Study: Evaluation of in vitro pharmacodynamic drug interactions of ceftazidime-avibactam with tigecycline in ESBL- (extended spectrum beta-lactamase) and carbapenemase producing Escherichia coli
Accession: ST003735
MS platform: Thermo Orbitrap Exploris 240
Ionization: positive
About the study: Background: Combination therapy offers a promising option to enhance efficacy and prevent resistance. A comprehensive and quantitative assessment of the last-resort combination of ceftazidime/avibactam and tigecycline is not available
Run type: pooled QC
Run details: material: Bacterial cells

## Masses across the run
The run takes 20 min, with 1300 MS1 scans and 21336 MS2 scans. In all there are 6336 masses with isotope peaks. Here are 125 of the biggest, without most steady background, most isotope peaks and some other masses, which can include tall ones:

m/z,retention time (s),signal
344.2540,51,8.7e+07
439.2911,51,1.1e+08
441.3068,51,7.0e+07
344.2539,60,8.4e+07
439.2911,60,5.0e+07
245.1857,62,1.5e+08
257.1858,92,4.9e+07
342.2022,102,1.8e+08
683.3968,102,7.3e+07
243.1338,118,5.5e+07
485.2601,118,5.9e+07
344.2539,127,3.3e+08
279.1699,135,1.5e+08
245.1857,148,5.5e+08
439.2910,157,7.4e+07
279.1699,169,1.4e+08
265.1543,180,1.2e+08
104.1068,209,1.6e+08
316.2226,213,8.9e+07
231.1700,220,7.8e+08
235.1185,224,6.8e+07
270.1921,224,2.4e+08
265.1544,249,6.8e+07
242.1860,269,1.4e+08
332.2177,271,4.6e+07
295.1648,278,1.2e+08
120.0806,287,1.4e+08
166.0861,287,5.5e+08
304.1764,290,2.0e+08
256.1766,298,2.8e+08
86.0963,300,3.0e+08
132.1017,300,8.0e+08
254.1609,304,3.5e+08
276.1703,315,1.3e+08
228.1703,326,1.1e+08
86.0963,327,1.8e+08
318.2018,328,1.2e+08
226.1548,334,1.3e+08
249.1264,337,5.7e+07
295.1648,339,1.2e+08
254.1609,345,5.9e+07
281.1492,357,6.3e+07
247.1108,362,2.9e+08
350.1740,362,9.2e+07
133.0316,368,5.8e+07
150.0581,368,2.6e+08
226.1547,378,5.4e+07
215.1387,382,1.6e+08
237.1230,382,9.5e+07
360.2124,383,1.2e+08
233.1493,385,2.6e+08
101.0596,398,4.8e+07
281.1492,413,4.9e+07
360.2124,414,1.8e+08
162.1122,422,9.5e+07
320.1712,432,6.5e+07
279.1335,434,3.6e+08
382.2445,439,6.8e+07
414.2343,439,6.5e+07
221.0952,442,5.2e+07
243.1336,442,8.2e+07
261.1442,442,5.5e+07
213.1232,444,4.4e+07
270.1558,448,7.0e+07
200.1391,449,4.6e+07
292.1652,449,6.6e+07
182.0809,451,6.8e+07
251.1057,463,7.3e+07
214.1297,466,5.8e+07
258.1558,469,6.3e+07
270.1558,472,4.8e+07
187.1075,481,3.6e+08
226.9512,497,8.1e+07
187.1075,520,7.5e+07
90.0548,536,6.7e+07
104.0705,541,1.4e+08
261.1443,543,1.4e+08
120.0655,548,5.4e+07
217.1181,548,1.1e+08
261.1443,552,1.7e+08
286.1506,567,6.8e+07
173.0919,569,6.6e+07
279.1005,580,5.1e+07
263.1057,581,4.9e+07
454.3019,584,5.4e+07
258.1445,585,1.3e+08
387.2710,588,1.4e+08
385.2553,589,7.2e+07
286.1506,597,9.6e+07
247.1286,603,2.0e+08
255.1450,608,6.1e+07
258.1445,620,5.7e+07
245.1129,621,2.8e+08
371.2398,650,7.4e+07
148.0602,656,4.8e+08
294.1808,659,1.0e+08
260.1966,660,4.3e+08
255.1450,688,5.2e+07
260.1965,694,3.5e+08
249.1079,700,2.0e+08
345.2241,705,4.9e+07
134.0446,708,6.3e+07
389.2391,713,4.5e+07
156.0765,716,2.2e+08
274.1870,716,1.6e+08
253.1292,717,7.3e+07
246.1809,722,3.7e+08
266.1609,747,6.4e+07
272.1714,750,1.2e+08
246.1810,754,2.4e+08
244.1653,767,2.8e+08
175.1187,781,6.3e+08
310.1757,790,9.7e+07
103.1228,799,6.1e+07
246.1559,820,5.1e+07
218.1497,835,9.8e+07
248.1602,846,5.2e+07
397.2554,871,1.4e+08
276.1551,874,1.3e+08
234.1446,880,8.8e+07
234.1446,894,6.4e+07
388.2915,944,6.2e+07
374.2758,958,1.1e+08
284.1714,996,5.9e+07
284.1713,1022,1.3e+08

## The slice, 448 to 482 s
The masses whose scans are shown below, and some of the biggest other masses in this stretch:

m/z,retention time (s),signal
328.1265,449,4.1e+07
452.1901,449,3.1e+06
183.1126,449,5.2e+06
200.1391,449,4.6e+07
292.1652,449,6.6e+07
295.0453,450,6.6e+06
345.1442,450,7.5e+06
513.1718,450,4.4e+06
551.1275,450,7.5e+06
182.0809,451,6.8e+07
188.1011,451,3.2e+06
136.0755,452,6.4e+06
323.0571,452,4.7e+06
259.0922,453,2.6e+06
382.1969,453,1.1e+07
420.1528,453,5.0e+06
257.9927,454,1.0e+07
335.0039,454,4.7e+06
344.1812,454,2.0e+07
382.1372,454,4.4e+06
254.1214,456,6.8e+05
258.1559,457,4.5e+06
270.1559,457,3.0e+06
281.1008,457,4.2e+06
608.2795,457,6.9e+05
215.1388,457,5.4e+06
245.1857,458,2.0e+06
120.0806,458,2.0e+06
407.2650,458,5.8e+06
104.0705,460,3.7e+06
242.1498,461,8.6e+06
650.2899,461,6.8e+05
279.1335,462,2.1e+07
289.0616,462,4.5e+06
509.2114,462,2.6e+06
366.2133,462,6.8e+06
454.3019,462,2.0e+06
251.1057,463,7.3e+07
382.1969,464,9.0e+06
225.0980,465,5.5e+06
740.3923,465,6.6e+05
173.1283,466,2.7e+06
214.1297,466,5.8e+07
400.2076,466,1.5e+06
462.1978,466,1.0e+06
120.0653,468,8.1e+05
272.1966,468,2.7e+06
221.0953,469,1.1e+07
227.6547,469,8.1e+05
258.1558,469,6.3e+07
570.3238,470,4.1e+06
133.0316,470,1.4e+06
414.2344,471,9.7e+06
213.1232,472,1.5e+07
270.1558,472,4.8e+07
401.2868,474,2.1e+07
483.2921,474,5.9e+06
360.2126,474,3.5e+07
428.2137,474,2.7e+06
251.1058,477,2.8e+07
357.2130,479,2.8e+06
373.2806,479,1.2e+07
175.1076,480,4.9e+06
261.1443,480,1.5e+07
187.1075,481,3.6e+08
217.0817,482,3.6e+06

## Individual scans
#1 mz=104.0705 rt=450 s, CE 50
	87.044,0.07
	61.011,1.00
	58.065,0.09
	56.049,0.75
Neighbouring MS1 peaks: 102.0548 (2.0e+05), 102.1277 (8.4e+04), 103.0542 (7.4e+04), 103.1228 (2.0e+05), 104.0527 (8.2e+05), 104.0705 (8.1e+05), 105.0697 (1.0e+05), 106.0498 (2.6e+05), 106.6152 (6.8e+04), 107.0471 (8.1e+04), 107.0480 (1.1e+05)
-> Likely formula C4H9NO2 ([M+H]+, ion C4H10NO2+). Some main peaks are unassigned, so the spectrum may be mixed. The spectrum may be mixed.

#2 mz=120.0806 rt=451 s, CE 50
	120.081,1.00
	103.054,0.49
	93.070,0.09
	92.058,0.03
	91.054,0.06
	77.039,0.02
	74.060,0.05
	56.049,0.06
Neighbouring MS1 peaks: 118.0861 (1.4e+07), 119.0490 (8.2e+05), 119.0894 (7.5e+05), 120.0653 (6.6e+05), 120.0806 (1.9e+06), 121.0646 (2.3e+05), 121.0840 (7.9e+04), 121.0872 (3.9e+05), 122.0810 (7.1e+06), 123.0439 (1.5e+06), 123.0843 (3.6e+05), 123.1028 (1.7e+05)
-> Composition C8H10N+; not identified further. May be an in-source fragment.
Assigned peaks:
  56.049: C3H6N+ (C5H4 lost)
  77.039: C6H5+ (C2H5N lost)
  91.054: C7H7+ (CH3N lost)
  93.070: C7H9+ (HCN lost)
  103.054: C8H7+ (NH3 lost)
  120.081: C8H10N+ (precursor)

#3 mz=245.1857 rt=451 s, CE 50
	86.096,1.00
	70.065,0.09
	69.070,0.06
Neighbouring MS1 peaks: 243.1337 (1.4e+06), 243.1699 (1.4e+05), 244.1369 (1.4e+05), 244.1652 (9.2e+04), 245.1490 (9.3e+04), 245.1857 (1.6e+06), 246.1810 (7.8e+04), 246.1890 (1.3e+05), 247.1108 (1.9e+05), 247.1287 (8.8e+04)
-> Tentatively H-Leu-Ile-OH, CCC(C)C(NC(=O)C(N)CC(C)C)C(=O)O or a related isomer (C12H24N2O3, [M+H]+). Class: Carboxylic acids and derivatives.
Assigned peaks:
  69.070: C5H9+
  70.065: C4H8N+
  86.096: C5H12N+

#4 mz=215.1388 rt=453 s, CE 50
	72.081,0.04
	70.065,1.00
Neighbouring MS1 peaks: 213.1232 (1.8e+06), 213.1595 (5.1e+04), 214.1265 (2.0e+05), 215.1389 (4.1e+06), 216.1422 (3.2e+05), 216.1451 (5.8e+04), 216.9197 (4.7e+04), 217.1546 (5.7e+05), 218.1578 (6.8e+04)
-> [M+H]+ of C10H18N2O3; probably H-Pro-Val-OH, CC(C)C(NC(=O)C1CCCN1)C(=O)O or a near isomer. Class: Carboxylic acids and derivatives.
Assigned peaks:
  70.065: C4H8N+
  72.081: C4H10N+

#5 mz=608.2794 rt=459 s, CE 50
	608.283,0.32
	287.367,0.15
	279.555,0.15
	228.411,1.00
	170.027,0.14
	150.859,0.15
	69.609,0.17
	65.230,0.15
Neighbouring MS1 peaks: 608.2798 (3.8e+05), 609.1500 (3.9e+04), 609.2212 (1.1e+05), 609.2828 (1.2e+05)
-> Composition C25H43KN7O8+; not identified further. This ion alone may not settle the call. Some main peaks are unassigned, so the spectrum may be mixed.

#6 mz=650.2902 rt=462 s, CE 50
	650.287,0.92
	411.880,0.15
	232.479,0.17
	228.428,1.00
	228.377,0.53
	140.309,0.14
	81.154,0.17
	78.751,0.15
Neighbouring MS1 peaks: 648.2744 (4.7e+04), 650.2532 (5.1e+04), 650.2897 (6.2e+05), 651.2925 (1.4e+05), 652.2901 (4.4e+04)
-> Composition C27H45KN7O9+; not identified further. This ion alone may not settle the call. Some main peaks are unassigned, so the spectrum may be mixed.

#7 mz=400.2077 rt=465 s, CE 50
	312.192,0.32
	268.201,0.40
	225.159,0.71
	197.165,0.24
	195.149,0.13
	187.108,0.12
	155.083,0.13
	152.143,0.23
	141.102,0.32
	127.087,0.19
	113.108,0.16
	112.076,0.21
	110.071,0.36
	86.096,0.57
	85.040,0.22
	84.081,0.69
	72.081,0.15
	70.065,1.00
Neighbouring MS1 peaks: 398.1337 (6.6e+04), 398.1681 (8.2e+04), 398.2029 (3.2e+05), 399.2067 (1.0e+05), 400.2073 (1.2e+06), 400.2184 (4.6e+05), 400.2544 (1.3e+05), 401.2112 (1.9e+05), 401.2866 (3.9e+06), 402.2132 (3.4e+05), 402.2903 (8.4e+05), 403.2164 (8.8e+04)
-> Best ion formula, uncertain: C18H30N3O7+. This ion alone may not settle the call.
Assigned peaks:
  70.065: C4H8N+
  72.081: C4H10N+
  84.081: C5H10N+
  85.040: C3H5N2O+
  86.096: C5H12N+
  110.071: C5H8N3+
  112.076: C6H10NO+
  113.108: C6H13N2+
  127.087: C6H11N2O+
  141.102: C7H13N2O+
  152.143: C10H18N+
  187.108: C8H15N2O3+
  195.149: C11H19N2O+
  197.165: C11H21N2O+
  225.159: C12H21N2O2+
  268.201: C14H26N3O2+
  312.192: C15H26N3O4+ (C3H4O3 lost)

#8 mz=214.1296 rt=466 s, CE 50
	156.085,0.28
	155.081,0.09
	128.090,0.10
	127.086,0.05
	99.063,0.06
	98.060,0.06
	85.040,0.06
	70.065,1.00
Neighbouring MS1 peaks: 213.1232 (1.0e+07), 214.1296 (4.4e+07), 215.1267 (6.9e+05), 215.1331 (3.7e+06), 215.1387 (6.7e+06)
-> Likely formula C8H15N5O2 ([M+H]+, ion C8H16N5O2+).
Assigned peaks:
  70.065: C4H8N+
  85.040: C3H5N2O+
  98.060: C5H8NO+
  127.086: C6H11N2O+ (C2H5N3O lost)
  155.081: C7H11N2O2+ (CH5N3 lost)
Candidates for C8H15N5O2 [M+H]+, with the chance of each:
  2-[3-[(2S)-3,6-dioxopiperazin-2-yl]propyl]guanidine, NC(N)=NCCCC1NC(=O)CNC1=O (0.17)
  not listed (0.83)

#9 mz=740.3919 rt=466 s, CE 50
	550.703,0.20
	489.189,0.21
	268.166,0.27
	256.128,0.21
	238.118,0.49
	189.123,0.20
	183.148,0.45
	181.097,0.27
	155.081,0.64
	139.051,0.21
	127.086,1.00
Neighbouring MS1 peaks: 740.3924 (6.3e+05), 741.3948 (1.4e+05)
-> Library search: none. No confident formula. Small ions: 155.081 C7H11N2O2+, 127.086 C6H11N2O+.

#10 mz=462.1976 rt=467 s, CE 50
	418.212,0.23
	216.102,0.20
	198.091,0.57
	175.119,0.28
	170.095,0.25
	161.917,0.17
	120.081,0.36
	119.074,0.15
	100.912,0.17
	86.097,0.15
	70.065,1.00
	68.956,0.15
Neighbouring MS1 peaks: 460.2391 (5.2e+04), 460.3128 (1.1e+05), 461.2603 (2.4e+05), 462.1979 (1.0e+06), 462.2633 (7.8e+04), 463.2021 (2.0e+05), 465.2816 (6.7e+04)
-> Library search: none. No confident formula. Small ions: 120.081 C8H10N+, 70.065 C4H8N+.

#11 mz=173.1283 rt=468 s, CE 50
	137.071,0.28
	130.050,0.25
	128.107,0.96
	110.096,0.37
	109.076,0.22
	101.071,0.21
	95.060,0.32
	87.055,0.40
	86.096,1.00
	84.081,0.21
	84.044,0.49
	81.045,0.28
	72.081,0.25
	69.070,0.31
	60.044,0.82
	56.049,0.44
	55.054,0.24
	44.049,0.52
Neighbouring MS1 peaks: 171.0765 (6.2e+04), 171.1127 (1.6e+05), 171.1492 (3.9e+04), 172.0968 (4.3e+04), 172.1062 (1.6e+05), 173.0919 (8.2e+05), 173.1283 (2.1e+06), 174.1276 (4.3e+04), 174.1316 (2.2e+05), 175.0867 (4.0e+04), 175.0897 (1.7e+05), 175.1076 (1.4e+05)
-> Likely formula C8H16N2O2 ([M+H]+, ion C8H17N2O2+).
Assigned peaks:
  44.049: C2H6N+
  55.054: C4H7+
  56.049: C3H6N+
  60.044: C2H6NO+
  69.070: C5H9+
  72.081: C4H10N+
  81.045: C4H5N2+
  84.044: C4H6NO+ (C4H11NO lost)
  84.081: C5H10N+ (C3H7NO2 lost)
  86.096: C5H12N+ (C3H5NO2 lost)
  87.055: C3H7N2O+ (C5H10O lost)
  95.060: C5H7N2+
  101.071: C4H9N2O+ (C4H8O lost)
  109.076: C6H9N2+
  110.096: C7H12N+ (CH5NO2 lost)
  128.107: C7H14NO+ (CH3NO lost)

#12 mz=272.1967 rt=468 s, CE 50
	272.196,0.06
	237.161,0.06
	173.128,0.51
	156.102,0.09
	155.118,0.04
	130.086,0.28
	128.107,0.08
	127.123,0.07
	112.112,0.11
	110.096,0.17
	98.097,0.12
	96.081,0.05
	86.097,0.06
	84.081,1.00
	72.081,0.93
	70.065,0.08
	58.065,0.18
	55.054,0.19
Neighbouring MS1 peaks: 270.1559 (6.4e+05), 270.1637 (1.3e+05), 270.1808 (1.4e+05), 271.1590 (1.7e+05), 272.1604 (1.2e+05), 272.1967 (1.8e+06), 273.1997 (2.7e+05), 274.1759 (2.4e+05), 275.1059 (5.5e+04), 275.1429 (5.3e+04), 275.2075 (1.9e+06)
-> Likely formula C13H25N3O3 ([M+H]+, ion C13H26N3O3+). Class: Carboxylic acids and derivatives.
Assigned peaks:
  55.054: C4H7+
  58.065: C3H8N+
  70.065: C4H8N+
  72.081: C4H10N+
  84.081: C5H10N+
  86.097: C5H12N+
  96.081: C6H10N+
  98.097: C6H12N+
  110.096: C7H12N+
  112.112: C7H14N+
  127.123: C7H15N2+
  128.107: C7H14NO+
  130.086: C6H12NO2+
  155.118: C8H15N2O+
  156.102: C8H14NO2+
  173.128: C8H17N2O2+ (C5H9NO lost)
  272.196: C13H26N3O3+ (precursor)

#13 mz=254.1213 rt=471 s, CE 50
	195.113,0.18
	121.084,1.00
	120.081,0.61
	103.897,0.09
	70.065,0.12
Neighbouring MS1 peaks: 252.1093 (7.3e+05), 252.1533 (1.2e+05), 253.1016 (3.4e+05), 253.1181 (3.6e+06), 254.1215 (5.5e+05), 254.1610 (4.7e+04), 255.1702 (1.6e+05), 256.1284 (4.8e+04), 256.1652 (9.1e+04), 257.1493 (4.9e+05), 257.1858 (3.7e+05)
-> Composition C12H17N2O4+; not identified further. The selected precursor is its M+1 isotope peak.

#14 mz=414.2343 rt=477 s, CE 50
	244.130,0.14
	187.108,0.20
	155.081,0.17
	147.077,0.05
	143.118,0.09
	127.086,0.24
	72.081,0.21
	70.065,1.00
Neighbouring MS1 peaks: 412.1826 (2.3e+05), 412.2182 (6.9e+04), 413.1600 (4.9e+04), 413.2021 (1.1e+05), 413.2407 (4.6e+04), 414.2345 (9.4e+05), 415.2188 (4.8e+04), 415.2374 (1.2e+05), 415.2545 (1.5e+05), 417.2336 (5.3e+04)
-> Tentatively CC(N)C(=O)NC(C(=O)NCC(=O)N1CCCC1C(=O)NC(C)C(=O)O)C(C)C or a related isomer (C18H31N5O6, [M+H]+). Class: Polypeptides.
Assigned peaks:
  70.065: C4H8N+
  72.081: C4H10N+
  127.086: C6H11N2O+
  143.118: C7H15N2O+
  147.077: C5H11N2O3+
  155.081: C7H11N2O2+
  187.108: C8H15N2O3+
  244.130: C10H18N3O4+
Candidates for C18H31N5O6 [M+H]+, with the chance of each:
  CC(N)C(=O)NC(C(=O)NCC(=O)N1CCCC1C(=O)NC(C)C(=O)O)C(C)C (0.39)
  CC(NC(=O)C1CCCN1C(=O)CNC(=O)C(C)NC(=O)C(N)C(C)C)C(=O)O (in silico) (0.03)
  not listed (0.58)

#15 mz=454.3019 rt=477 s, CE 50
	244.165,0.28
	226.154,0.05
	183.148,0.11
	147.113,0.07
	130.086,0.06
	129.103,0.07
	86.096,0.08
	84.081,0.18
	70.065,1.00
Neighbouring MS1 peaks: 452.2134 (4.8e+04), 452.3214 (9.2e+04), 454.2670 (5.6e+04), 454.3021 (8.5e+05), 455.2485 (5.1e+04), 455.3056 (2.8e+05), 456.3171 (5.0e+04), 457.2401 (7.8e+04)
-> Composition C22H40N5O5+; not identified further. Class: Polypeptides.
Assigned peaks:
  70.065: C4H8N+
  84.081: C5H10N+
  86.096: C5H12N+
  129.103: C6H13N2O+
  130.086: C6H12NO2+
  147.113: C6H15N2O2+
  183.148: C10H19N2O+
  226.154: C11H20N3O2+
  244.165: C11H22N3O3+

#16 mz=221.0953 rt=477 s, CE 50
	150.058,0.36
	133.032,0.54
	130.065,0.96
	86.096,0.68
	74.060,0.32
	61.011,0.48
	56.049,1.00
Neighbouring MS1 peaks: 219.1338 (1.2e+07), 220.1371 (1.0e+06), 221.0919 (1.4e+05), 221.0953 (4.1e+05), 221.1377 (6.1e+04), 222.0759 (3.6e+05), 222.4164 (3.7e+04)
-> Likely formula C8H16N2O3S ([M+H]+, ion C8H17N2O3S+). Class: Carboxylic acids and derivatives.
Assigned peaks:
  56.049: C3H6N+
  61.011: C2H5S+
  74.060: C3H8NO+
  86.096: C5H12N+
  133.032: C5H9O2S+ (C3H8N2O lost)
  150.058: C5H12NO2S+ (C3H5NO lost)
Candidates for C8H16N2O3S [M+H]+, with the chance of each:
  Alanyl-methionine, CSCCC(NC(=O)C(C)N)C(=O)O (0.23)
  2-(3-aminopropanoylamino)-4-methylsulfanylbutanoic acid, CSCCC(NC(=O)CCN)C(=O)O (0.05)
  H-Met-Ala-OH, CSCCC(N)C(=O)NC(C)C(=O)O (0.04)
  not listed (0.68)

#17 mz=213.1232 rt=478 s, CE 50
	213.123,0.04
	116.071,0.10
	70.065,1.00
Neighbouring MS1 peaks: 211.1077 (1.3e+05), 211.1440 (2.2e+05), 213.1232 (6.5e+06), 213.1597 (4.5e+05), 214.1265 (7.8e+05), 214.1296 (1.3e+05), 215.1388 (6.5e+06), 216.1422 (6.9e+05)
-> Composition C10H17N2O3+; not identified further. Class: Carboxylic acids and derivatives. May be an in-source fragment.
Assigned peaks:
  70.065: C4H8N+
  116.071: C5H10NO2+ (C5H7NO lost)
  213.123: C10H17N2O3+ (precursor)

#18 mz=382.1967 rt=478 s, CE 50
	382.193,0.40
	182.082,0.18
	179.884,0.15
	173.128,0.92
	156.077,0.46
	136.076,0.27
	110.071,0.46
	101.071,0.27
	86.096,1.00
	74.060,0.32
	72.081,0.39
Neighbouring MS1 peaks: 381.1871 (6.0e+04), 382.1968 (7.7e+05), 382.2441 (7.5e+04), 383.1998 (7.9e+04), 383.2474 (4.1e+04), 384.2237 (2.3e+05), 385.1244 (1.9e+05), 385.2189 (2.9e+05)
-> Likely formula C18H27N3O6 ([M+H]+, ion C18H28N3O6+).
Assigned peaks:
  72.081: C4H10N+
  74.060: C3H8NO+
  86.096: C5H12N+
  101.071: C4H9N2O+
  110.071: C5H8N3+
  136.076: C8H10NO+
  156.077: C6H10N3O2+
  173.128: C8H17N2O2+
  182.082: C9H12NO3+
  382.193: C18H28N3O6+ (precursor)

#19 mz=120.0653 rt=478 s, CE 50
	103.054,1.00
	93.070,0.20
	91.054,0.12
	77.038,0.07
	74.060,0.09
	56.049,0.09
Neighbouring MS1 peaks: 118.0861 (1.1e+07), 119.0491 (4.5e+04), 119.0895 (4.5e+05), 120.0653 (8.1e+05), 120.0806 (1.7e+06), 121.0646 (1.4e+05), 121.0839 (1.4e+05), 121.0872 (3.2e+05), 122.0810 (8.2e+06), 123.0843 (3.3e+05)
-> Composition C4H10NO3+; not identified further. The spectrum may be mixed.

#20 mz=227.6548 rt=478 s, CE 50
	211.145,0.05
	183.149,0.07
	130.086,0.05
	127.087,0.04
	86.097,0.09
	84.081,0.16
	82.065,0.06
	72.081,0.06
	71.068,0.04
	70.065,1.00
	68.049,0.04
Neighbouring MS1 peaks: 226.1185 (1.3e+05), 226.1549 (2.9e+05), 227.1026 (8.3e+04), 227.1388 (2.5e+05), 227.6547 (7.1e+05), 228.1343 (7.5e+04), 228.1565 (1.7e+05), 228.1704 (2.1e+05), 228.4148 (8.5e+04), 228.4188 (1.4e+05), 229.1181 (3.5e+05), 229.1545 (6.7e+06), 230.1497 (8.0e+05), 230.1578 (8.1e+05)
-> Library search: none. No confident formula.

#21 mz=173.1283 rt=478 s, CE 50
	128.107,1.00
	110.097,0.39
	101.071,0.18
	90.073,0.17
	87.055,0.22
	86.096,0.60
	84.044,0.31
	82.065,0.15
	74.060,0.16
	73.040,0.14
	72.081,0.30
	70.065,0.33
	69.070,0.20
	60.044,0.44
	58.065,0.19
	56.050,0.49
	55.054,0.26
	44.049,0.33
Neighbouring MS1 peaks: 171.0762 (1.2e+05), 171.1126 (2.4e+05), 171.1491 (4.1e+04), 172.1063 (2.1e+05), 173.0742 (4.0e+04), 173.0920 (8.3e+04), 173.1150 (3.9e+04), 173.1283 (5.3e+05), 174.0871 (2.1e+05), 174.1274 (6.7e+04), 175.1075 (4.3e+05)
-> Likely formula C8H16N2O2 ([M+H]+, ion C8H17N2O2+).
Assigned peaks:
  44.049: C2H6N+
  55.054: C4H7+
  56.050: C3H6N+
  58.065: C3H8N+
  60.044: C2H6NO+
  69.070: C5H9+
  70.065: C4H8N+
  72.081: C4H10N+
  73.040: C2H5N2O+
  74.060: C3H8NO+ (C5H9NO lost)
  82.065: C5H8N+ (C3H9NO2 lost)
  84.044: C4H6NO+ (C4H11NO lost)
  86.096: C5H12N+ (C3H5NO2 lost)
  87.055: C3H7N2O+ (C5H10O lost)
  101.071: C4H9N2O+ (C4H8O lost)
  110.097: C7H12N+ (CH5NO2 lost)
  128.107: C7H14NO+ (CH3NO lost)

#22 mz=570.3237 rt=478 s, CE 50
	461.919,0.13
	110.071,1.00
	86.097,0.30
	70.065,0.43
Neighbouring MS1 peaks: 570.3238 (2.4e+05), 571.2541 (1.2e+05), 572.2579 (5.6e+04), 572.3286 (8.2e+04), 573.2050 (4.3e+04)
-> Likely formula C25H43N7O8 ([M+H]+, ion C25H44N7O8+). Class: Carboxylic acids and derivatives. This scan alone may not settle the call.
Assigned peaks:
  70.065: C4H8N+
  86.097: C5H12N+
  110.071: C5H8N3+

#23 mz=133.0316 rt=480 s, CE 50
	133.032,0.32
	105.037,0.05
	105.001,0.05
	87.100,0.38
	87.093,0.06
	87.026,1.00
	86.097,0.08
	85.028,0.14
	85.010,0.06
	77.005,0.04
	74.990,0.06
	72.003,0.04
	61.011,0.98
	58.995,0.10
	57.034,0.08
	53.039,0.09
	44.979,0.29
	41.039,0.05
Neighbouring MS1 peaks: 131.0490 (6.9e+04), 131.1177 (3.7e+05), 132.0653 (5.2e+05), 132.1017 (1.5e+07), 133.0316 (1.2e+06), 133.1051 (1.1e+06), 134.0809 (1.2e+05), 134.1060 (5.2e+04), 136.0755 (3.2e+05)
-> Likely formula C5H8O2S ([M+H]+, ion C5H9O2S+).
Assigned peaks:
  41.039: C3H5+ (C2H4O2S lost)
  44.979: CHS+ (C4H8O2 lost)
  53.039: C4H5+ (CH4O2S lost)
  57.034: C3H5O+ (C2H4OS lost)
  58.995: C2H3S+ (C3H6O2 lost)
  61.011: C2H5S+ (C3H4O2 lost)
  74.990: C2H3OS+ (C3H6O lost)
  77.005: C2H5OS+ (C3H4O lost)
  85.010: C4H5S+ (CH4O2 lost)
  85.028: C4H5O2+ (CH4S lost)
  87.026: C4H7S+ (CH2O2 lost)
  105.001: C3H5O2S+ (C2H4 lost)
  105.037: C4H9OS+ (CO lost)
  133.032: C5H9O2S+ (precursor)
Candidates for C5H8O2S [M+H]+, with the chance of each:
  3-methylsulfanyloxolan-2-one, CSC1CCOC1=O (0.19)
  not listed (0.81)

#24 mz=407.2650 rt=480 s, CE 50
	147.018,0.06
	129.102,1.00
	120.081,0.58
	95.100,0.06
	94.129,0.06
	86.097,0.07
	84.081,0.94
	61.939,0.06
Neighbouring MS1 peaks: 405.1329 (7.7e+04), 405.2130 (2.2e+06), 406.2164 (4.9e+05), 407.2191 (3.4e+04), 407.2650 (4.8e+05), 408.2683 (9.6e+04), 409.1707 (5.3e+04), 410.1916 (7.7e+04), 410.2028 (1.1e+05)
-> Tentatively Lys-Phe-Leu, CC(C)CC(NC(=O)C(Cc1ccccc1)NC(=O)C(N)CCCCN)C(=O)O or a related isomer (C21H34N4O4, [M+H]+). Class: Polypeptides.
Assigned peaks:
  84.081: C5H10N+
  86.097: C5H12N+
  120.081: C8H10N+
  129.102: C6H13N2O+
Candidates for C21H34N4O4 [M+H]+, with the chance of each:
  Lys-Phe-Leu, CC(C)CC(NC(=O)C(Cc1ccccc1)NC(=O)C(N)CCCCN)C(=O)O (0.08)
  Lys-Phe-Ile, CCC(C)C(NC(=O)C(Cc1ccccc1)NC(=O)C(N)CCCCN)C(=O)O (0.05)
  not listed (0.87)

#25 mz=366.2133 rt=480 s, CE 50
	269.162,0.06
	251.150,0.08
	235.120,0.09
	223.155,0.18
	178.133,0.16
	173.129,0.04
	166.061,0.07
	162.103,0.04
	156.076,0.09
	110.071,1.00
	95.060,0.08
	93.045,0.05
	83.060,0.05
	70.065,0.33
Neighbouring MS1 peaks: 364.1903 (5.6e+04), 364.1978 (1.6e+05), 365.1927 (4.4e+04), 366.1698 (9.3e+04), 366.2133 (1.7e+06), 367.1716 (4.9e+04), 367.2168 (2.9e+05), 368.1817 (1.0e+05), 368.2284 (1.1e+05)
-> Likely formula C17H27N5O4 ([M+H]+, ion C17H28N5O4+). Class: Carboxylic acids and derivatives.
Assigned peaks:
  70.065: C4H8N+
  83.060: C4H7N2+
  93.045: C5H5N2+
  95.060: C5H7N2+
  110.071: C5H8N3+
  156.076: C6H10N3O2+
  162.103: C9H12N3+
  166.061: C7H8N3O2+
  173.129: C8H17N2O2+
  178.133: C10H16N3+
  223.155: C11H19N4O+
  251.150: C12H19N4O2+
Candidates for C17H27N5O4 [M+H]+, with the chance of each:
  CC(C)CC(NC(=O)C(Cc1cnc[nH]1)NC(=O)C1CCCN1)C(=O)O (0.29)
  CCC(C)C(NC(=O)C(Cc1cnc[nH]1)NC(=O)C1CCCN1)C(=O)O (0.14)
  not listed (0.57)

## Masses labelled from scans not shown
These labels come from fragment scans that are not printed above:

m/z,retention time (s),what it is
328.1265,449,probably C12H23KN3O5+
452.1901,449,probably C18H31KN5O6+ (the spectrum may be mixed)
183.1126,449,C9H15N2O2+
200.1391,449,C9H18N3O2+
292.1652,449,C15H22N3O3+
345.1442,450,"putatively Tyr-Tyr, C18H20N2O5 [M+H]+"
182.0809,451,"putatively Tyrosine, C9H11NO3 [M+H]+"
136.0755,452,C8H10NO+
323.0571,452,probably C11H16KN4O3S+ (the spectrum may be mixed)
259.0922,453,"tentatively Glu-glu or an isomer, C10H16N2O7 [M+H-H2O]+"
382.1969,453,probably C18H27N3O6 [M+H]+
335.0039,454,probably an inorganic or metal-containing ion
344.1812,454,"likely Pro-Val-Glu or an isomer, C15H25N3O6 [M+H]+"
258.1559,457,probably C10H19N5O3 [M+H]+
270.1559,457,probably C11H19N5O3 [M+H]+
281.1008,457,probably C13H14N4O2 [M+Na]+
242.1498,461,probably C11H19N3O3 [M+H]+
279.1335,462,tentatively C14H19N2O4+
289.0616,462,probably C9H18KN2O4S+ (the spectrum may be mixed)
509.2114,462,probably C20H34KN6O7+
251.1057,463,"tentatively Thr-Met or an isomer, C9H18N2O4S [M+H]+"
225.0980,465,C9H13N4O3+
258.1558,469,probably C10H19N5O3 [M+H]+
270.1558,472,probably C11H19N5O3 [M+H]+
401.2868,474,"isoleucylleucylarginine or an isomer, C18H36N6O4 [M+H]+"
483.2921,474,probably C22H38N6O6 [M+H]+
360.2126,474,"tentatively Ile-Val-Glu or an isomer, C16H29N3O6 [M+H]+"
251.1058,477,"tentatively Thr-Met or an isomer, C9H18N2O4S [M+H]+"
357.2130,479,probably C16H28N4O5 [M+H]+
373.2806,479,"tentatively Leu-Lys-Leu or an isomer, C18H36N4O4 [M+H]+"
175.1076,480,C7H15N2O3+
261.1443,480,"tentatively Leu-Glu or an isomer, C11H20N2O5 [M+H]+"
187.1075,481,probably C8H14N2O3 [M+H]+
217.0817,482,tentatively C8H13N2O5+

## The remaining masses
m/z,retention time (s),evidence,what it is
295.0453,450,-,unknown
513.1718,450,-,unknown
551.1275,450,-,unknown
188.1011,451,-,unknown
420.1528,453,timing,probably [M+K]+ of the molecule that gives 382.1969 (C18H27N3O6)
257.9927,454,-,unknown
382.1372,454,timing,probably [M+K]+ of the molecule that gives 344.1812 (likely Pro-Val-Glu or an isomer)
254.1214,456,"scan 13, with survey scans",probably an isotope peak of 253.1181
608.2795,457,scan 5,probably C25H43KN7O8+ (the spectrum may be mixed)
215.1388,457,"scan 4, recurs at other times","likely H-Pro-Val-OH or an isomer, C10H18N2O3 [M+H]+ (perhaps background, or a peak's tail)"
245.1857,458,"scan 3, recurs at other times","tentatively H-Leu-Ile-OH or an isomer, C12H24N2O3 [M+H]+ (perhaps background, or a peak's tail)"
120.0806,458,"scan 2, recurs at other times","C8H10N+ (perhaps background, or a peak's tail)"
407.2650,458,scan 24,"tentatively Lys-Phe-Leu or an isomer, C21H34N4O4 [M+H]+"
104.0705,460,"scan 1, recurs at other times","probably C4H9NO2 [M+H]+ (the spectrum may be mixed) (perhaps background, or a peak's tail)"
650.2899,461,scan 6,probably C27H45KN7O9+ (the spectrum may be mixed)
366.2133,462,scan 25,probably C17H27N5O4 [M+H]+
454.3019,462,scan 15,C22H40N5O5+
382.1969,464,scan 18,probably C18H27N3O6 [M+H]+
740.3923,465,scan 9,unknown
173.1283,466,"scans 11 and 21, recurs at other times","probably C8H16N2O2 [M+H]+ (perhaps background, or a peak's tail)"
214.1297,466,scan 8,probably C8H15N5O2 [M+H]+
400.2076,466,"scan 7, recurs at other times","tentatively C18H30N3O7+ (perhaps background, or a peak's tail)"
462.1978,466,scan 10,unknown
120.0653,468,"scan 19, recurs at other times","probably C4H10NO3+ (the spectrum may be mixed) (perhaps background, or a peak's tail)"
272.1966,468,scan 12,probably C13H25N3O3 [M+H]+
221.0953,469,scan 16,probably C8H16N2O3S [M+H]+
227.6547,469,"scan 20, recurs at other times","unknown (perhaps background, or a peak's tail)"
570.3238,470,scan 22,probably C25H43N7O8 [M+H]+
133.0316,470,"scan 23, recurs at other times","probably C5H8O2S [M+H]+ (perhaps background, or a peak's tail)"
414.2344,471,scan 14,"tentatively CC(N)C(=O)NC(C(=O)NCC(=O)N1CCCC1C(=O)NC(C)C(=O)O)C(C)C or an isomer, C18H31N5O6 [M+H]+"
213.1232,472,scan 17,C10H17N2O3+
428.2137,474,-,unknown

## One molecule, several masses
- At 453 s, 2 masses probably come from one molecule, C18H27N3O6: 382.1969 [M+H]+ and 420.1528 [M+K]+.
- At 454 s, 2 masses probably come from one molecule, likely Pro-Val-Glu or an isomer (C15H25N3O6): 344.1812 [M+H]+ and 382.1372 [M+K]+.